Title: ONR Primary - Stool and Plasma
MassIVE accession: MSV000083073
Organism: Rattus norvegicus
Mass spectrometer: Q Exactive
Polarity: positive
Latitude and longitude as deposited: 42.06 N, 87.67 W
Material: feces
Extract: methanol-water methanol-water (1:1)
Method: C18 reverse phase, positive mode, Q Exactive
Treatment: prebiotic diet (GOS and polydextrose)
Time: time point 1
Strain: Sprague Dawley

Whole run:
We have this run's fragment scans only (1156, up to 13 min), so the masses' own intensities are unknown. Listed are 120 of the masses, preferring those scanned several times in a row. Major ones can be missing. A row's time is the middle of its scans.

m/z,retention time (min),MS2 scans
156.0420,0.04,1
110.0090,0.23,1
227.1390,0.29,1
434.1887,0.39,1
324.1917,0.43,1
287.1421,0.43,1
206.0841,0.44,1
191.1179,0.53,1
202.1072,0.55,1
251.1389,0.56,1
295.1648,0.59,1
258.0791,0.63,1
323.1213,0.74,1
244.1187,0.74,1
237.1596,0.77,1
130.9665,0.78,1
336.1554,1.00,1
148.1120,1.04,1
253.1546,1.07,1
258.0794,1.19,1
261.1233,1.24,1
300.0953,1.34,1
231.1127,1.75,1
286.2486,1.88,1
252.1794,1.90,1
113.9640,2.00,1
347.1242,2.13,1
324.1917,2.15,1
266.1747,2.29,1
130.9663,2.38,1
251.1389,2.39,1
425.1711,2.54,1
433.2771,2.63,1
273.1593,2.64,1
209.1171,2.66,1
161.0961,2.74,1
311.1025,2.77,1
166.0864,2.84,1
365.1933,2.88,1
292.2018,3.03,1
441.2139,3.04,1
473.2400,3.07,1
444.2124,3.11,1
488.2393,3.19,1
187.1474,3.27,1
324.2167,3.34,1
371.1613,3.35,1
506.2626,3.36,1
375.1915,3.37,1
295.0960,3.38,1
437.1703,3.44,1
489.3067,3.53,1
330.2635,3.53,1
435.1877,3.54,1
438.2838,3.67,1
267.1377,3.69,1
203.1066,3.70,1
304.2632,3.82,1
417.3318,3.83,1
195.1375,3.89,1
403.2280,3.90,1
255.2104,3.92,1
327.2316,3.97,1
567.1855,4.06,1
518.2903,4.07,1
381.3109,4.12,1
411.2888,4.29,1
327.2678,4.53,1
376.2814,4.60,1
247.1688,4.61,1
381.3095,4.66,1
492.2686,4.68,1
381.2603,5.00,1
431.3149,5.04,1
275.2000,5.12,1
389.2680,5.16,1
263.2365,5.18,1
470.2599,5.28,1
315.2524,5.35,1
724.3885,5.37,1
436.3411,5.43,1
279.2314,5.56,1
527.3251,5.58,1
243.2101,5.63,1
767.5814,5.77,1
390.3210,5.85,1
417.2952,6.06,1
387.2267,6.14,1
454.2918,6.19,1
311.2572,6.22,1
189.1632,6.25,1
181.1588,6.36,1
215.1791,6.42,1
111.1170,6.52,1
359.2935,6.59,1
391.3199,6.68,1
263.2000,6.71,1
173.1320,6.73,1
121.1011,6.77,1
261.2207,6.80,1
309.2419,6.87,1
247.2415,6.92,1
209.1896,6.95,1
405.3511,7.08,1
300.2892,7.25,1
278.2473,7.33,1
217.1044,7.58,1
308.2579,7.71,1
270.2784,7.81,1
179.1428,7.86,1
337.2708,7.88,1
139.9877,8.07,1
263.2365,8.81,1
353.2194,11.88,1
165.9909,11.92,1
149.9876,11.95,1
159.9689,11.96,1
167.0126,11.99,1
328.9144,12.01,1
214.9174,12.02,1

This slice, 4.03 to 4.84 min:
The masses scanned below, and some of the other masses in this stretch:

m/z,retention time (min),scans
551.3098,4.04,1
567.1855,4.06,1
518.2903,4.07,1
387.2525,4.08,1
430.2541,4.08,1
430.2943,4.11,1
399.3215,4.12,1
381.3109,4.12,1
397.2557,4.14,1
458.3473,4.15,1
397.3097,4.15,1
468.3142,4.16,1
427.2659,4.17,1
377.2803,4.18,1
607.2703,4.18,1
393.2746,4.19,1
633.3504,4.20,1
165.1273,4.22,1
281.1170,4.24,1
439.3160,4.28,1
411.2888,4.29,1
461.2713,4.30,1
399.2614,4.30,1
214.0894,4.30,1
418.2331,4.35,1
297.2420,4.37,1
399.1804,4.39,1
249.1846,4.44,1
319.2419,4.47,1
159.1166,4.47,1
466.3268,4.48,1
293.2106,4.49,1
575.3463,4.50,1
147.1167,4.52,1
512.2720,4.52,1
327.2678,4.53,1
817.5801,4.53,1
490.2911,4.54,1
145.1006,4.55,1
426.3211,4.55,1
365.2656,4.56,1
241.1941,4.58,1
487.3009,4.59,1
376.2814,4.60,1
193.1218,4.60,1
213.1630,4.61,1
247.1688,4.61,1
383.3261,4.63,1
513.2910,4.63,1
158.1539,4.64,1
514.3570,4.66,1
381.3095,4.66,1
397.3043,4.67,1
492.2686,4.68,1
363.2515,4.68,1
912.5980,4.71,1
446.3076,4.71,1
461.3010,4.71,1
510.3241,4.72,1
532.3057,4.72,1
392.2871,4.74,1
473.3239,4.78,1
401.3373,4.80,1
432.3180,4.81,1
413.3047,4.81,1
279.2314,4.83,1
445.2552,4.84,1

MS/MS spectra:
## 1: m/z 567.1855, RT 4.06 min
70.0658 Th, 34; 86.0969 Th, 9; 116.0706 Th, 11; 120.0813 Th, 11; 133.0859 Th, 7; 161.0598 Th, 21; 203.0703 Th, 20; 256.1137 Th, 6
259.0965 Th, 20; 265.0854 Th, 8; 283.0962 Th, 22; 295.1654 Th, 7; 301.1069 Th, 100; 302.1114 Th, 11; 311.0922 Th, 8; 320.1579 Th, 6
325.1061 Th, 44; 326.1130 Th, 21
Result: Fragments with one fitting formula: 133.0859 C6H13O3+, 120.0813 C8H10N+, 116.0706 C5H10NO2+, 86.0969 C5H12N+, 70.0658 C4H8N+. Commonly read as 70.0658 (proline immonium), though other structures fit. No confident formula. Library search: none.

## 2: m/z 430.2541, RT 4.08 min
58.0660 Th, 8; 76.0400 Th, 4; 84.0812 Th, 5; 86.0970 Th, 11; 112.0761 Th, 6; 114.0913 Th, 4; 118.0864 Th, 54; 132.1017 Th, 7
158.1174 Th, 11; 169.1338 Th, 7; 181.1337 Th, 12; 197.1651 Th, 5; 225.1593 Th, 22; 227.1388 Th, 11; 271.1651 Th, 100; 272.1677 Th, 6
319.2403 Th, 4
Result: Fragments with one fitting formula: 169.1338 C9H17N2O+, 118.0864 C5H12NO2+, 112.0761 C6H10NO+, 86.0970 C5H12N+, 84.0812 C5H10N+. Tentative formulas, best first: C20H36N3O7+, score 0.35. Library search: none.

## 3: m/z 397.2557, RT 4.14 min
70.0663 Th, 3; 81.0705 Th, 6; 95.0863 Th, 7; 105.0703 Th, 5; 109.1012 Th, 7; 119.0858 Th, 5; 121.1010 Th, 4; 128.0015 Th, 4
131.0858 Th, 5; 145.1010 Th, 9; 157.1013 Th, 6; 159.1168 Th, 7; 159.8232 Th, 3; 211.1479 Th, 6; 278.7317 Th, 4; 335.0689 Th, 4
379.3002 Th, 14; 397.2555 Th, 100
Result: Fragments with one fitting formula: 159.1168 C12H15+, 157.1013 C12H13+, 145.1010 C11H13+, 131.0858 C10H11+, 121.1010 C9H13+, 119.0858 C9H11+, 109.1012 C8H13+, 105.0703 C8H9+, 95.0863 C7H11+, 81.0705 C6H9+. No confident formula. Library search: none.

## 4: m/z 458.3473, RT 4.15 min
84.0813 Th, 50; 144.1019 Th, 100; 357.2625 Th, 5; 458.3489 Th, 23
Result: Tentative formulas, best first: C25H48NO6+, score 0.77. Under C25H48NO6+: peaks explained: 144.1019 C7H14NO2+, 84.0813 C5H10N+. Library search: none.

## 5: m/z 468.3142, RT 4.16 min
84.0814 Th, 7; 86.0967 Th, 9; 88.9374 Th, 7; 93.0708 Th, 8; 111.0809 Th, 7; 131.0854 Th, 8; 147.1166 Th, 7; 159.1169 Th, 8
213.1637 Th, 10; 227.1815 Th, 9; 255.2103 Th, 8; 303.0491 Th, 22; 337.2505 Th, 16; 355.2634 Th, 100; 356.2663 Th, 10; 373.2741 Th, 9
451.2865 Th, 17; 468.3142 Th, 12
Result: Ion C26H46NO4S+, likely [M+NH4]+ of C26H42O4S; structure open. (p = 0.72). Class: Steroids and steroid derivatives.
Assigned peaks: 93.0708 = C7H9+ | 111.0809 = C7H11O+ | 131.0854 = C10H11+ | 147.1166 = C11H15+ | 159.1169 = C12H15+ | 213.1637 = C16H21+ | 255.2103 = C19H27+ | 355.2634 = C24H35O2+ | 373.2741 = C24H37O3+ | 451.2865 = C26H43O4S+ (loss of NH3) | 468.3142 = precursor

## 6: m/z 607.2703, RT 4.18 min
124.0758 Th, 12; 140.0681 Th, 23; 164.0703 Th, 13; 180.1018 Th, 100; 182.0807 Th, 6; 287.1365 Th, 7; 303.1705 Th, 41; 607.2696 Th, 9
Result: Tentative composition C30H40N4NaO8+. This ion alone may not settle the call. (p = 0.59).
Assigned peaks: 124.0758 = C7H10NO+ | 140.0681 = C5H11NNaO2+ | 164.0703 = C9H10NO2+ | 180.1018 = C10H14NO2+ | 182.0807 = C9H12NO3+ | 303.1705 = C17H23N2O3+ | 607.2696 = precursor

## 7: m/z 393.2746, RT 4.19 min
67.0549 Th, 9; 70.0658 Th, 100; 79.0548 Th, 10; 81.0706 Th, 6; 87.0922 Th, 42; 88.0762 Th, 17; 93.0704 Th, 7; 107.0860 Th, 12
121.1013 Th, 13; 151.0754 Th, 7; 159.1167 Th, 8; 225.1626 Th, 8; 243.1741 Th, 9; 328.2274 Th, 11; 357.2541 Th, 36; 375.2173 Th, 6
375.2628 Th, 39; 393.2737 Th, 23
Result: Ion C22H37N2O4+, likely [M+H]+ of C22H36N2O4; structure open. (p = 0.84).
Assigned peaks: 67.0549 = C5H7+ | 70.0658 = C4H8N+ | 79.0548 = C6H7+ | 81.0706 = C6H9+ | 87.0922 = C4H11N2+ | 88.0762 = C4H10NO+ | 93.0704 = C7H9+ | 107.0860 = C8H11+ | 121.1013 = C9H13+ | 151.0754 = C9H11O2+ | 159.1167 = C12H15+ | 243.1741 = C17H23O+ (loss of C5H14N2O3) | 328.2274 = C21H30NO2+ | 357.2541 = C22H33N2O2+ (loss of 2 H2O) | 393.2737 = precursor

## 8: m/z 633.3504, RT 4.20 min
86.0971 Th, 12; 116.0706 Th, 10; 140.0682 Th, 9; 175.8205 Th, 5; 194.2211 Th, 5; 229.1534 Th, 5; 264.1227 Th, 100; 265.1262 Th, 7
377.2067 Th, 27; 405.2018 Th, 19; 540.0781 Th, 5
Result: Fragments with one fitting formula: 116.0706 C5H10NO2+, 86.0971 C5H12N+. No confident formula. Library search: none.

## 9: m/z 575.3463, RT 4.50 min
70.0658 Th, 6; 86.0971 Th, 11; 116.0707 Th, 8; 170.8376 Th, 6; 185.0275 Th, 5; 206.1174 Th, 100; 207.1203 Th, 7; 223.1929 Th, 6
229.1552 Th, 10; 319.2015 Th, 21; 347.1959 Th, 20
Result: Ion C30H47N4O7+, likely [M+H]+ of C30H46N4O7; structure open. (p = 0.80).
Assigned peaks: 70.0658 = C4H8N+ | 86.0971 = C5H12N+ | 116.0707 = C5H10NO2+ | 206.1174 = C12H16NO2+ | 223.1929 = C12H23N4+ | 229.1552 = C11H21N2O3+ | 319.2015 = C18H27N2O3+ | 347.1959 = C19H27N2O4+

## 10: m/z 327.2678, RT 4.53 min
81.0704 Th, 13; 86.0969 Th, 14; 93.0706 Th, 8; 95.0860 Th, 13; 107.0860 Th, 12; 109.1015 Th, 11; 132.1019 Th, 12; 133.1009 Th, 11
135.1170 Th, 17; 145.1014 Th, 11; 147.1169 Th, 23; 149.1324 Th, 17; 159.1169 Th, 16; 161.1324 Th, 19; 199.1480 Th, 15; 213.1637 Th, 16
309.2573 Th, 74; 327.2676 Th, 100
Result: Precursor loses H2O to 309.2573. Fragments with one fitting formula: 161.1324 C12H17+, 159.1169 C12H15+, 149.1324 C11H17+, 147.1169 C11H15+, 145.1014 C11H13+, 135.1170 C10H15+, 133.1009 C10H13+, 109.1015 C8H13+, 107.0860 C8H11+, 95.0860 C7H11+, 93.0706 C7H9+, 86.0969 C5H12N+, 81.0704 C6H9+. Commonly read as 86.0969 (leucine or isoleucine immonium), though other structures fit. No confident formula. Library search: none.

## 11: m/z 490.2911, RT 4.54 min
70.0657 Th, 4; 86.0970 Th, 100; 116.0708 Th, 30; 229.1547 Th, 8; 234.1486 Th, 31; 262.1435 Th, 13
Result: Ion C26H40N3O6+, likely [M+H]+ of C26H39N3O6; structure open. (p = 0.86). Class: Carboxylic acids and derivatives.
Assigned peaks: 70.0657 = C4H8N+ | 86.0970 = C5H12N+ | 116.0708 = C5H10NO2+ | 229.1547 = C11H21N2O3+ | 234.1486 = C14H20NO2+ | 262.1435 = C15H20NO3+

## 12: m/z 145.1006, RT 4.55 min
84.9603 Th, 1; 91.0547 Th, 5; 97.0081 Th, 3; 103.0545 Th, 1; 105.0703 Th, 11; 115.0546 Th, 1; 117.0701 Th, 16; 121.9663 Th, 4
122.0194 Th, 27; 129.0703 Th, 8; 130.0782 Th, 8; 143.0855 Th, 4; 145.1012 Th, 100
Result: The ion is C11H13+. (p = 1.00).
Ranked candidates for C11H14O [M+H-H2O]+: 4-methyl-1,2,3,4-tetrahydronaphthalen-1-ol, CC1CCC(O)c2ccccc21: 0.04 | 1-methyl-3,4-dihydro-2H-naphthalen-1-ol, CC1(O)CCCc2ccccc21: 0.04 | 2,2-dimethyl-1,3-dihydroinden-1-ol, CC1(C)Cc2ccccc2C1O: 0.03 | something else: 0.89
Assigned peaks: 91.0547 = C7H7+ (loss of C4H6) | 103.0545 = C8H7+ (loss of C3H6) | 105.0703 = C8H9+ (loss of C3H4) | 115.0546 = C9H7+ (loss of C2H6) | 117.0701 = C9H9+ (loss of C2H4) | 129.0703 = C10H9+ (loss of CH4) | 130.0782 = C10H10+• | 145.1012 = precursor

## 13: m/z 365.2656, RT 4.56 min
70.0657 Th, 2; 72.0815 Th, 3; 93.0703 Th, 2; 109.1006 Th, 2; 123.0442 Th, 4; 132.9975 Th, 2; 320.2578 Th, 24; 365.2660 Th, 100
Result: Fragments with one fitting formula: 123.0442 C7H7O2+, 93.0703 C7H9+, 72.0815 C4H10N+, 70.0657 C4H8N+. No confident formula. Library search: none.

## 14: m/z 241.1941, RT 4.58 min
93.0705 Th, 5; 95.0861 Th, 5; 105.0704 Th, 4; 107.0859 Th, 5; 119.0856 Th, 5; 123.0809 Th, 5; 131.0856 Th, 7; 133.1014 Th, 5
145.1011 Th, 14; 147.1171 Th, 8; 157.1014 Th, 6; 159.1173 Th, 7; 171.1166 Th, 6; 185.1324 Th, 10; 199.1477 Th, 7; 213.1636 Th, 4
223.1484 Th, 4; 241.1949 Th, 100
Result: Ion C18H25+, likely [M+H-2H2O]+ of C18H28O2; structure open. (p = 0.81).
Ranked candidates: 19 norandrosterone, CC12CCC3C4CCC(O)CC4CCC3C1CCC2=O as [M+H-2H2O]+: 0.21 | CC1=C2CCC3C4=C(CCC3C2CC1)CC(O)CC4 as [M+H-H2O]+: 0.08 | CC12CCC3C4=C(CCCC4)CCC3C1CCC2=O as [M+H-H2O]+: 0.03 | something else: 0.68
Assigned peaks: 93.0705 = C7H9+ (loss of C11H16) | 95.0861 = C7H11+ (loss of C11H14) | 105.0704 = C8H9+ (loss of C10H16) | 107.0859 = C8H11+ (loss of C10H14) | 119.0856 = C9H11+ (loss of C9H14) | 131.0856 = C10H11+ (loss of C8H14) | 133.1014 = C10H13+ (loss of C8H12) | 145.1011 = C11H13+ (loss of C7H12) | 147.1171 = C11H15+ (loss of C7H10) | 157.1014 = C12H13+ (loss of C6H12) | 159.1173 = C12H15+ (loss of C6H10) | 171.1166 = C13H15+ (loss of C5H10) | 185.1324 = C14H17+ (loss of C4H8) | 199.1477 = C15H19+ (loss of C3H6) | 213.1636 = C16H21+ (loss of C2H4) | 241.1949 = precursor

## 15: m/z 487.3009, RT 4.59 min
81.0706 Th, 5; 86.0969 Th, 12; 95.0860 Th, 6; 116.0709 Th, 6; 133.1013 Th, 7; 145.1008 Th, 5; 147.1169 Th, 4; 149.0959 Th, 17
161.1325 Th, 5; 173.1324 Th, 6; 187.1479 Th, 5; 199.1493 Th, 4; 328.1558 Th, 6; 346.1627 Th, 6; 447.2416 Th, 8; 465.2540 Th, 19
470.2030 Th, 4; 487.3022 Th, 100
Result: Fragments with one fitting formula: 173.1324 C13H17+, 161.1325 C12H17+, 147.1169 C11H15+, 145.1008 C11H13+, 133.1013 C10H13+, 116.0709 C5H10NO2+, 95.0860 C7H11+, 86.0969 C5H12N+, 81.0706 C6H9+. Commonly read as 86.0969 (leucine or isoleucine immonium), though other structures fit. No confident formula. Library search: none.

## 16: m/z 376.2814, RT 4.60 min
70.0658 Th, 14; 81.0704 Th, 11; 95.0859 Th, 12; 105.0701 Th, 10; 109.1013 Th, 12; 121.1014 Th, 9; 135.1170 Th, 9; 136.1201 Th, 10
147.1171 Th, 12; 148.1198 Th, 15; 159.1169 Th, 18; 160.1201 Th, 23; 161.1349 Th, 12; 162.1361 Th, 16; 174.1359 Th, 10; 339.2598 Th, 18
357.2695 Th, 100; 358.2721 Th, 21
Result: Tentative composition C23H38NO3+.

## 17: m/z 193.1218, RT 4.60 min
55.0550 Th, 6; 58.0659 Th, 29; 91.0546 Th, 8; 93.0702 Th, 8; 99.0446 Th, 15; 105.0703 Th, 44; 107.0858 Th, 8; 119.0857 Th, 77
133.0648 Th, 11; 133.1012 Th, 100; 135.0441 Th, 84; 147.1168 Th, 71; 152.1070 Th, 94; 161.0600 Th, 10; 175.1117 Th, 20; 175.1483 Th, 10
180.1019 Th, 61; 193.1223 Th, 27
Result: [M+H-H2O]+ of C12H18O3; a weak lead is Jasmonic acid, CCC=CCC1C(=O)CCC1CC(=O)O or something close to it. (p = 0.60).
Ranked candidates for C12H18O3 [M+H-H2O]+: Jasmonic acid, CCC=CCC1C(=O)CCC1CC(=O)O: 0.13 | something else: 0.87
Assigned peaks: 55.0550 = C4H7+ (loss of C8H10O2) | 91.0546 = C7H7+ (loss of C5H10O2) | 93.0702 = C7H9+ (loss of C5H8O2) | 99.0446 = C5H7O2+ (loss of C7H10) | 105.0703 = C8H9+ (loss of C4H8O2) | 107.0858 = C8H11+ (loss of C4H6O2) | 119.0857 = C9H11+ (loss of C3H6O2) | 133.0648 = C9H9O+ (loss of C3H8O) | 133.1012 = C10H13+ (loss of C2H4O2) | 135.0441 = C8H7O2+ (loss of C4H10) | 147.1168 = C11H15+ (loss of CH2O2) | 175.1117 = C12H15O+ (loss of H2O) | 193.1223 = precursor

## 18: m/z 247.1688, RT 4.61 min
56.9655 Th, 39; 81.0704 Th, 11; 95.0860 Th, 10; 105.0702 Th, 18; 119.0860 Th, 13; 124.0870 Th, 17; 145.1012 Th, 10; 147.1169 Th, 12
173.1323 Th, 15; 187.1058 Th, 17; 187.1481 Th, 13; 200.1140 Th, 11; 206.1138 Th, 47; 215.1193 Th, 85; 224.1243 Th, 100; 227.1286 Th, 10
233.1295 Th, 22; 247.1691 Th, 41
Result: The ion is C16H23O2+. Some main peaks are unassigned, so the spectrum may be mixed.

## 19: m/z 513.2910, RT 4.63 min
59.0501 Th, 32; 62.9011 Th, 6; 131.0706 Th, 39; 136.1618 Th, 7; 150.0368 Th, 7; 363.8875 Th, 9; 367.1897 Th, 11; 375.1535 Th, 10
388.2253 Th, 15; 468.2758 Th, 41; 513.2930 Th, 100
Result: Tentative composition C27H42N2NaO6+. This ion alone may not settle the call. (p = 0.73).
Assigned peaks: 59.0501 = C3H7O+ | 131.0706 = C6H11O3+ | 367.1897 = C21H28NaO4+ (loss of C6H14N2O2) | 375.1535 = C17H24N2NaO6+ (loss of C10H18) | 513.2930 = precursor

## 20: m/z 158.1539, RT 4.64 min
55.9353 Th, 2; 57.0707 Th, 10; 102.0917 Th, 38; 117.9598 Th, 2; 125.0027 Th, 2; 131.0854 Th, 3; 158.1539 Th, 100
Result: Ion C9H20NO+, likely [M+H]+ of C9H19NO; structure open. A better scan would help confirm this. (p = 0.79).
Assigned peaks: 57.0707 = C4H9+ (loss of C5H11NO) | 102.0917 = C5H12NO+ (loss of C4H8) | 158.1539 = precursor

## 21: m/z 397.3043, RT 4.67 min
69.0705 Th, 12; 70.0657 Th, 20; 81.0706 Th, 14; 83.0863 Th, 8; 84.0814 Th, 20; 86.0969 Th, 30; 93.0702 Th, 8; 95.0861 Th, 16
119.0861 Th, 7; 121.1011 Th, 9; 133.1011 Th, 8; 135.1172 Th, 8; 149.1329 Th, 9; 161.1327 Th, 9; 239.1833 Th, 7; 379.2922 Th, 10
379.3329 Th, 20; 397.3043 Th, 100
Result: Fragments with one fitting formula: 161.1327 C12H17+, 149.1329 C11H17+, 135.1172 C10H15+, 133.1011 C10H13+, 121.1011 C9H13+, 119.0861 C9H11+, 95.0861 C7H11+, 93.0702 C7H9+, 86.0969 C5H12N+, 84.0814 C5H10N+, 83.0863 C6H11+, 81.0706 C6H9+, 70.0657 C4H8N+, 69.0705 C5H9+. Commonly read as 86.0969 (leucine or isoleucine immonium), 84.0814 (lysine or pipecolate immonium), 70.0657 (proline immonium), though other structures fit. No confident formula. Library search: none.

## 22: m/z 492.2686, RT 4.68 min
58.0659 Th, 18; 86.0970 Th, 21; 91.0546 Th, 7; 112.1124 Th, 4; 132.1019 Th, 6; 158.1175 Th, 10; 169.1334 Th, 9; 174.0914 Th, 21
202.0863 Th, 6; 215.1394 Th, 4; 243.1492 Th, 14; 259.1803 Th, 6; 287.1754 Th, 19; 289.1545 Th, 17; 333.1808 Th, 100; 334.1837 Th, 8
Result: Tentative composition C25H38N3O7+. (p = 0.52).
Assigned peaks: 58.0659 = C3H8N+ | 86.0970 = C5H12N+ | 91.0546 = C7H7+ | 112.1124 = C7H14N+ | 132.1019 = C6H14NO2+ | 158.1175 = C8H16NO2+ | 169.1334 = C9H17N2O+ | 174.0914 = C11H12NO+ | 202.0863 = C12H12NO2+ | 215.1394 = C10H19N2O3+ | 243.1492 = C15H19N2O+ | 259.1803 = C16H23N2O+ | 287.1754 = C17H23N2O2+ | 289.1545 = C16H21N2O3+ | 333.1808 = C18H25N2O4+ (loss of C7H13NO3)

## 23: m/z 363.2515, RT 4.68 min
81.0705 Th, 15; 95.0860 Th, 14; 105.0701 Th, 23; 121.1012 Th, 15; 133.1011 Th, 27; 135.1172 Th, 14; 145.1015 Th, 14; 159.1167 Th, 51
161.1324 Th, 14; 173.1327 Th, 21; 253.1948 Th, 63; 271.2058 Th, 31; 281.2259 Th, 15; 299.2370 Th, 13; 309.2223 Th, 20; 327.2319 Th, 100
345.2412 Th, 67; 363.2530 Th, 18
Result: Ion C22H35O4+, likely [M+H]+ of C22H34O4; structure open. (p = 0.84). Class: Steroids and steroid derivatives.
Ranked candidates: Dinorhyocholic acid, CC(C(=O)O)C1CCC2C3C(O)C(O)C4CC(O)CCC4(C)C3CCC12C as [M+H-H2O]+: 0.12 | CC1C(=O)OC2CC3C4CCC5CC(O)C(O)CC5(C)C4CCC3(C)C21 as [M+H]+: 0.09 | CC(C(=O)O)C1CCC2C3CCC4CC(O)CCC4(C)C3C(=O)CC12C as [M+H]+: 0.08 | Dinoravicholic acid, CC(C(=O)O)C1C(O)CC2C3C(O)CC4CC(O)CCC4(C)C3CCC21C as [M+H-H2O]+: 0.07 | something else: 0.64
Assigned peaks: 81.0705 = C6H9+ | 95.0860 = C7H11+ | 105.0701 = C8H9+ | 121.1012 = C9H13+ | 133.1011 = C10H13+ | 135.1172 = C10H15+ | 145.1015 = C11H13+ | 159.1167 = C12H15+ | 161.1324 = C12H17+ | 173.1327 = C13H17+ (loss of C9H18O4) | 253.1948 = C19H25+ | 271.2058 = C19H27O+ (loss of C3H8O3) | 281.2259 = C21H29+ | 299.2370 = C21H31O+ (loss of CH2O2 + H2O) | 309.2223 = C22H29O+ (loss of 3 H2O) | 327.2319 = C22H31O2+ (loss of 2 H2O) | 363.2530 = precursor

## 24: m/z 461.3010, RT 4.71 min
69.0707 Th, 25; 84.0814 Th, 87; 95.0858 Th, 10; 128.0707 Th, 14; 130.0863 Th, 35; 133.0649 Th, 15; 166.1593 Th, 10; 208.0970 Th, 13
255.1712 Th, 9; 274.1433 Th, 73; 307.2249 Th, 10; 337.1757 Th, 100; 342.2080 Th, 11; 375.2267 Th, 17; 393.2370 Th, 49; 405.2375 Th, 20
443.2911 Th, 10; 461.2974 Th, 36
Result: Ion C26H41N2O5+, likely [M+H]+ of C26H40N2O5; structure open. (p = 0.88).
Assigned peaks: 69.0707 = C5H9+ | 84.0814 = C5H10N+ | 95.0858 = C7H11+ | 128.0707 = C6H10NO2+ | 130.0863 = C6H12NO2+ | 133.0649 = C9H9O+ | 166.1593 = C11H20N+ | 208.0970 = C11H14NO3+ | 255.1712 = C13H23N2O3+ | 274.1433 = C16H20NO3+ (loss of C10H21NO2) | 337.1757 = C17H25N2O5+ (loss of C9H16) | 342.2080 = C21H28NO3+ (loss of C5H13NO2) | 405.2375 = C22H33N2O5+ (loss of C4H8) | 443.2911 = C26H39N2O4+ (loss of H2O) | 461.2974 = precursor

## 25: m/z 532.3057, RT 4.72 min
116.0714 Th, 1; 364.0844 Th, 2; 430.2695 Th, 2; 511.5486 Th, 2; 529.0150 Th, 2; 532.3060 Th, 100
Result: The ion is C28H47NNaO5S+. This ion alone may not settle the call.

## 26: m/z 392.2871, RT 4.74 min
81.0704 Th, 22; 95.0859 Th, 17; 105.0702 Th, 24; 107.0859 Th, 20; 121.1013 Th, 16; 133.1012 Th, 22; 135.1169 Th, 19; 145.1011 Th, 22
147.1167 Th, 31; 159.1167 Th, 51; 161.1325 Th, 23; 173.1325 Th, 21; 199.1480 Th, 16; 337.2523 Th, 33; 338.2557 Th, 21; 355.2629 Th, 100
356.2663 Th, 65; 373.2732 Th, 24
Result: Ion C24H39O4+, likely [M+H]+ of C24H38O4; structure open. (p = 0.76) Class: Steroids and steroid derivatives. The selected precursor is its M+1 isotope peak.

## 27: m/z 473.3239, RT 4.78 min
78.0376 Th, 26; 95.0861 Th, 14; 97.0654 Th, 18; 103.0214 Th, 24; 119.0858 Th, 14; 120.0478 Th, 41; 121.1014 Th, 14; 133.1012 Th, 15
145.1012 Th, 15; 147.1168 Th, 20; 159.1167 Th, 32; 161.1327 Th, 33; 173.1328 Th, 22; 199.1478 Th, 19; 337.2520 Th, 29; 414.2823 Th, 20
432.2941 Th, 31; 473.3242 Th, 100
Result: Tentative composition C29H45O5+. A better scan would help confirm this. (p = 0.88).
Assigned peaks: 95.0861 = C7H11+ | 97.0654 = C6H9O+ | 119.0858 = C9H11+ | 121.1014 = C9H13+ | 133.1012 = C10H13+ | 145.1012 = C11H13+ | 147.1168 = C11H15+ | 159.1167 = C12H15+ | 161.1327 = C12H17+ | 173.1328 = C13H17+ | 199.1478 = C15H19+ | 337.2520 = C24H33O+ (loss of C5H12O4) | 473.3242 = precursor

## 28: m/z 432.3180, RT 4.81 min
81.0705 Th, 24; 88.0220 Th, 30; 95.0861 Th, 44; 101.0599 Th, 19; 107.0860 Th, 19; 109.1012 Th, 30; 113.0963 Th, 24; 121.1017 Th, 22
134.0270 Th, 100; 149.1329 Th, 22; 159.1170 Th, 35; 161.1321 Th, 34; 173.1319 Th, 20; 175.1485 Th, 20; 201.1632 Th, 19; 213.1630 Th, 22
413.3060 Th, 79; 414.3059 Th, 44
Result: The ion is C27H43O4+. The selected precursor is its M+1 isotope peak. (p = 0.95)

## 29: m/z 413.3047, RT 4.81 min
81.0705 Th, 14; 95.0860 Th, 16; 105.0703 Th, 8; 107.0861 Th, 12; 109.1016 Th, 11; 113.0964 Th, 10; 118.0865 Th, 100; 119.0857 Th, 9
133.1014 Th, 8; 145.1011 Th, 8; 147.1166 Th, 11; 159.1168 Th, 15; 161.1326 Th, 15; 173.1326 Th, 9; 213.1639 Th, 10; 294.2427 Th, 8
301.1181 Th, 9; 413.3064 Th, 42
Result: The ion is C27H41O3+. (p = 0.91).
Ranked candidates: Calcipotriol, C=C1C(=CC=C2CCCC3(C)C2CCC3C(C)C=CC(O)C2CC2)CC(O)CC1O as [M+H]+: 0.07 | CC(CCC(O)C(C)C(=O)O)C1CCC2C3C(O)C=C4CC(O)CCC4(C)C3CCC12C as [M+H-2H2O]+: 0.03 | something else: 0.90
Assigned peaks: 81.0705 = C6H9+ | 95.0860 = C7H11+ | 105.0703 = C8H9+ | 107.0861 = C8H11+ | 109.1016 = C8H13+ | 113.0964 = C7H13O+ | 119.0857 = C9H11+ | 133.1014 = C10H13+ | 145.1011 = C11H13+ | 147.1166 = C11H15+ | 159.1168 = C12H15+ | 161.1326 = C12H17+ | 173.1326 = C13H17+ | 213.1639 = C16H21+ | 413.3064 = precursor

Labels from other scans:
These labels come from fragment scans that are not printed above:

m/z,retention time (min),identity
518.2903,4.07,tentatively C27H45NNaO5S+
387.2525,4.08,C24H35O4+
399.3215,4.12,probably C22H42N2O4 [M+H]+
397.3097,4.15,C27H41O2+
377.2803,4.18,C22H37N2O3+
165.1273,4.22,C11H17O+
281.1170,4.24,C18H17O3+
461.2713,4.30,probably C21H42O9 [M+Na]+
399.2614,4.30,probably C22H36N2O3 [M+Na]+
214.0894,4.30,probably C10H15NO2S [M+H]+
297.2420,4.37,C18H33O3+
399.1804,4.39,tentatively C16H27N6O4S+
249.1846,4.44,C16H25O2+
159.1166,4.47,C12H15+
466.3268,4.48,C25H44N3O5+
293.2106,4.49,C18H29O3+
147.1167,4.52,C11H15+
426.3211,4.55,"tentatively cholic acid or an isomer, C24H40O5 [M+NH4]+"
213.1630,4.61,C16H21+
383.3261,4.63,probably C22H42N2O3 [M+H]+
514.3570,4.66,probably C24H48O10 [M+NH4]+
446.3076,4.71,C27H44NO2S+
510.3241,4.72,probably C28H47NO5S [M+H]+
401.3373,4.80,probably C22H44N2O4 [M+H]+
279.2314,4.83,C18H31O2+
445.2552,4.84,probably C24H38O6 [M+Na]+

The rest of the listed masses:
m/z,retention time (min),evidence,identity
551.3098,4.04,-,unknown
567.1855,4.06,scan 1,unknown
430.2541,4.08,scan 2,unknown
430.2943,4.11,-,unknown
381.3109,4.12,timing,probably [M+H-H2O]+ of the molecule that gives 399.3215 (C22H42N2O4)
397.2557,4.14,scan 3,unknown
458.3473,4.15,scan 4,unknown
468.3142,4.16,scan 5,probably C26H42O4S [M+NH4]+
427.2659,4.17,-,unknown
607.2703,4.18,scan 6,tentatively C30H40N4NaO8+
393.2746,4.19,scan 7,probably C22H36N2O4 [M+H]+
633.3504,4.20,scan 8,unknown
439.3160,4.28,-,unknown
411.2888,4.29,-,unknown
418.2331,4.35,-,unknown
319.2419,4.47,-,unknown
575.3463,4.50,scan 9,probably C30H46N4O7 [M+H]+
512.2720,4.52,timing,probably [M+Na]+ of the molecule that gives 490.2911 (C26H39N3O6)
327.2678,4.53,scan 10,unknown
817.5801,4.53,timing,probably [2M+H]+ of the molecule that gives 426.3211 (tentatively cholic acid or an isomer)
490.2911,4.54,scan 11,probably C26H39N3O6 [M+H]+
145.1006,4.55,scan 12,C11H13+
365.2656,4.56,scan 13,unknown
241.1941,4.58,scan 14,probably C18H28O2 [M+H-2H2O]+
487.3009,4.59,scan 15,unknown
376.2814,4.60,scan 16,tentatively C23H38NO3+
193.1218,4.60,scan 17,"tentatively Jasmonic acid or an isomer, C12H18O3 [M+H-H2O]+"
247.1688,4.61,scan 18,probably C16H23O2+ (the spectrum may be mixed)
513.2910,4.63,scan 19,tentatively C27H42N2NaO6+
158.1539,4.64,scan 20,probably C9H19NO [M+H]+
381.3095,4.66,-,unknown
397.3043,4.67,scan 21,unknown
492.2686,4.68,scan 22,tentatively C25H38N3O7+
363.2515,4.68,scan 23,probably C22H34O4 [M+H]+
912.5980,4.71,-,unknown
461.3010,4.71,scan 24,probably C26H40N2O5 [M+H]+
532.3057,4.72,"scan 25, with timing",probably [M+Na]+ of the molecule that gives 510.3241 (C28H47NO5S)
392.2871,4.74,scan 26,perhaps an isotope peak of C24H39O4+
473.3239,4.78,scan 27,tentatively C29H45O5+
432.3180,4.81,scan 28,perhaps an isotope peak of C27H43O4+
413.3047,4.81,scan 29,C27H41O3+

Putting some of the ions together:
- At 4.12 min, 2 masses probably come from one molecule, C22H42N2O4: 399.3215 [M+H]+ and 381.3109 [M+H-H2O]+.
- At 4.54 min, 2 masses probably come from one molecule, C26H39N3O6: 490.2911 [M+H]+ and 512.2720 [M+Na]+.
- At 4.55 min, 2 masses probably come from one molecule, tentatively cholic acid or an isomer (C24H40O5): 426.3211 [M+NH4]+ and 817.5801 [2M+H]+.
- At 4.72 min, 2 masses probably come from one molecule, C28H47NO5S: 510.3241 [M+H]+ and 532.3057 [M+Na]+.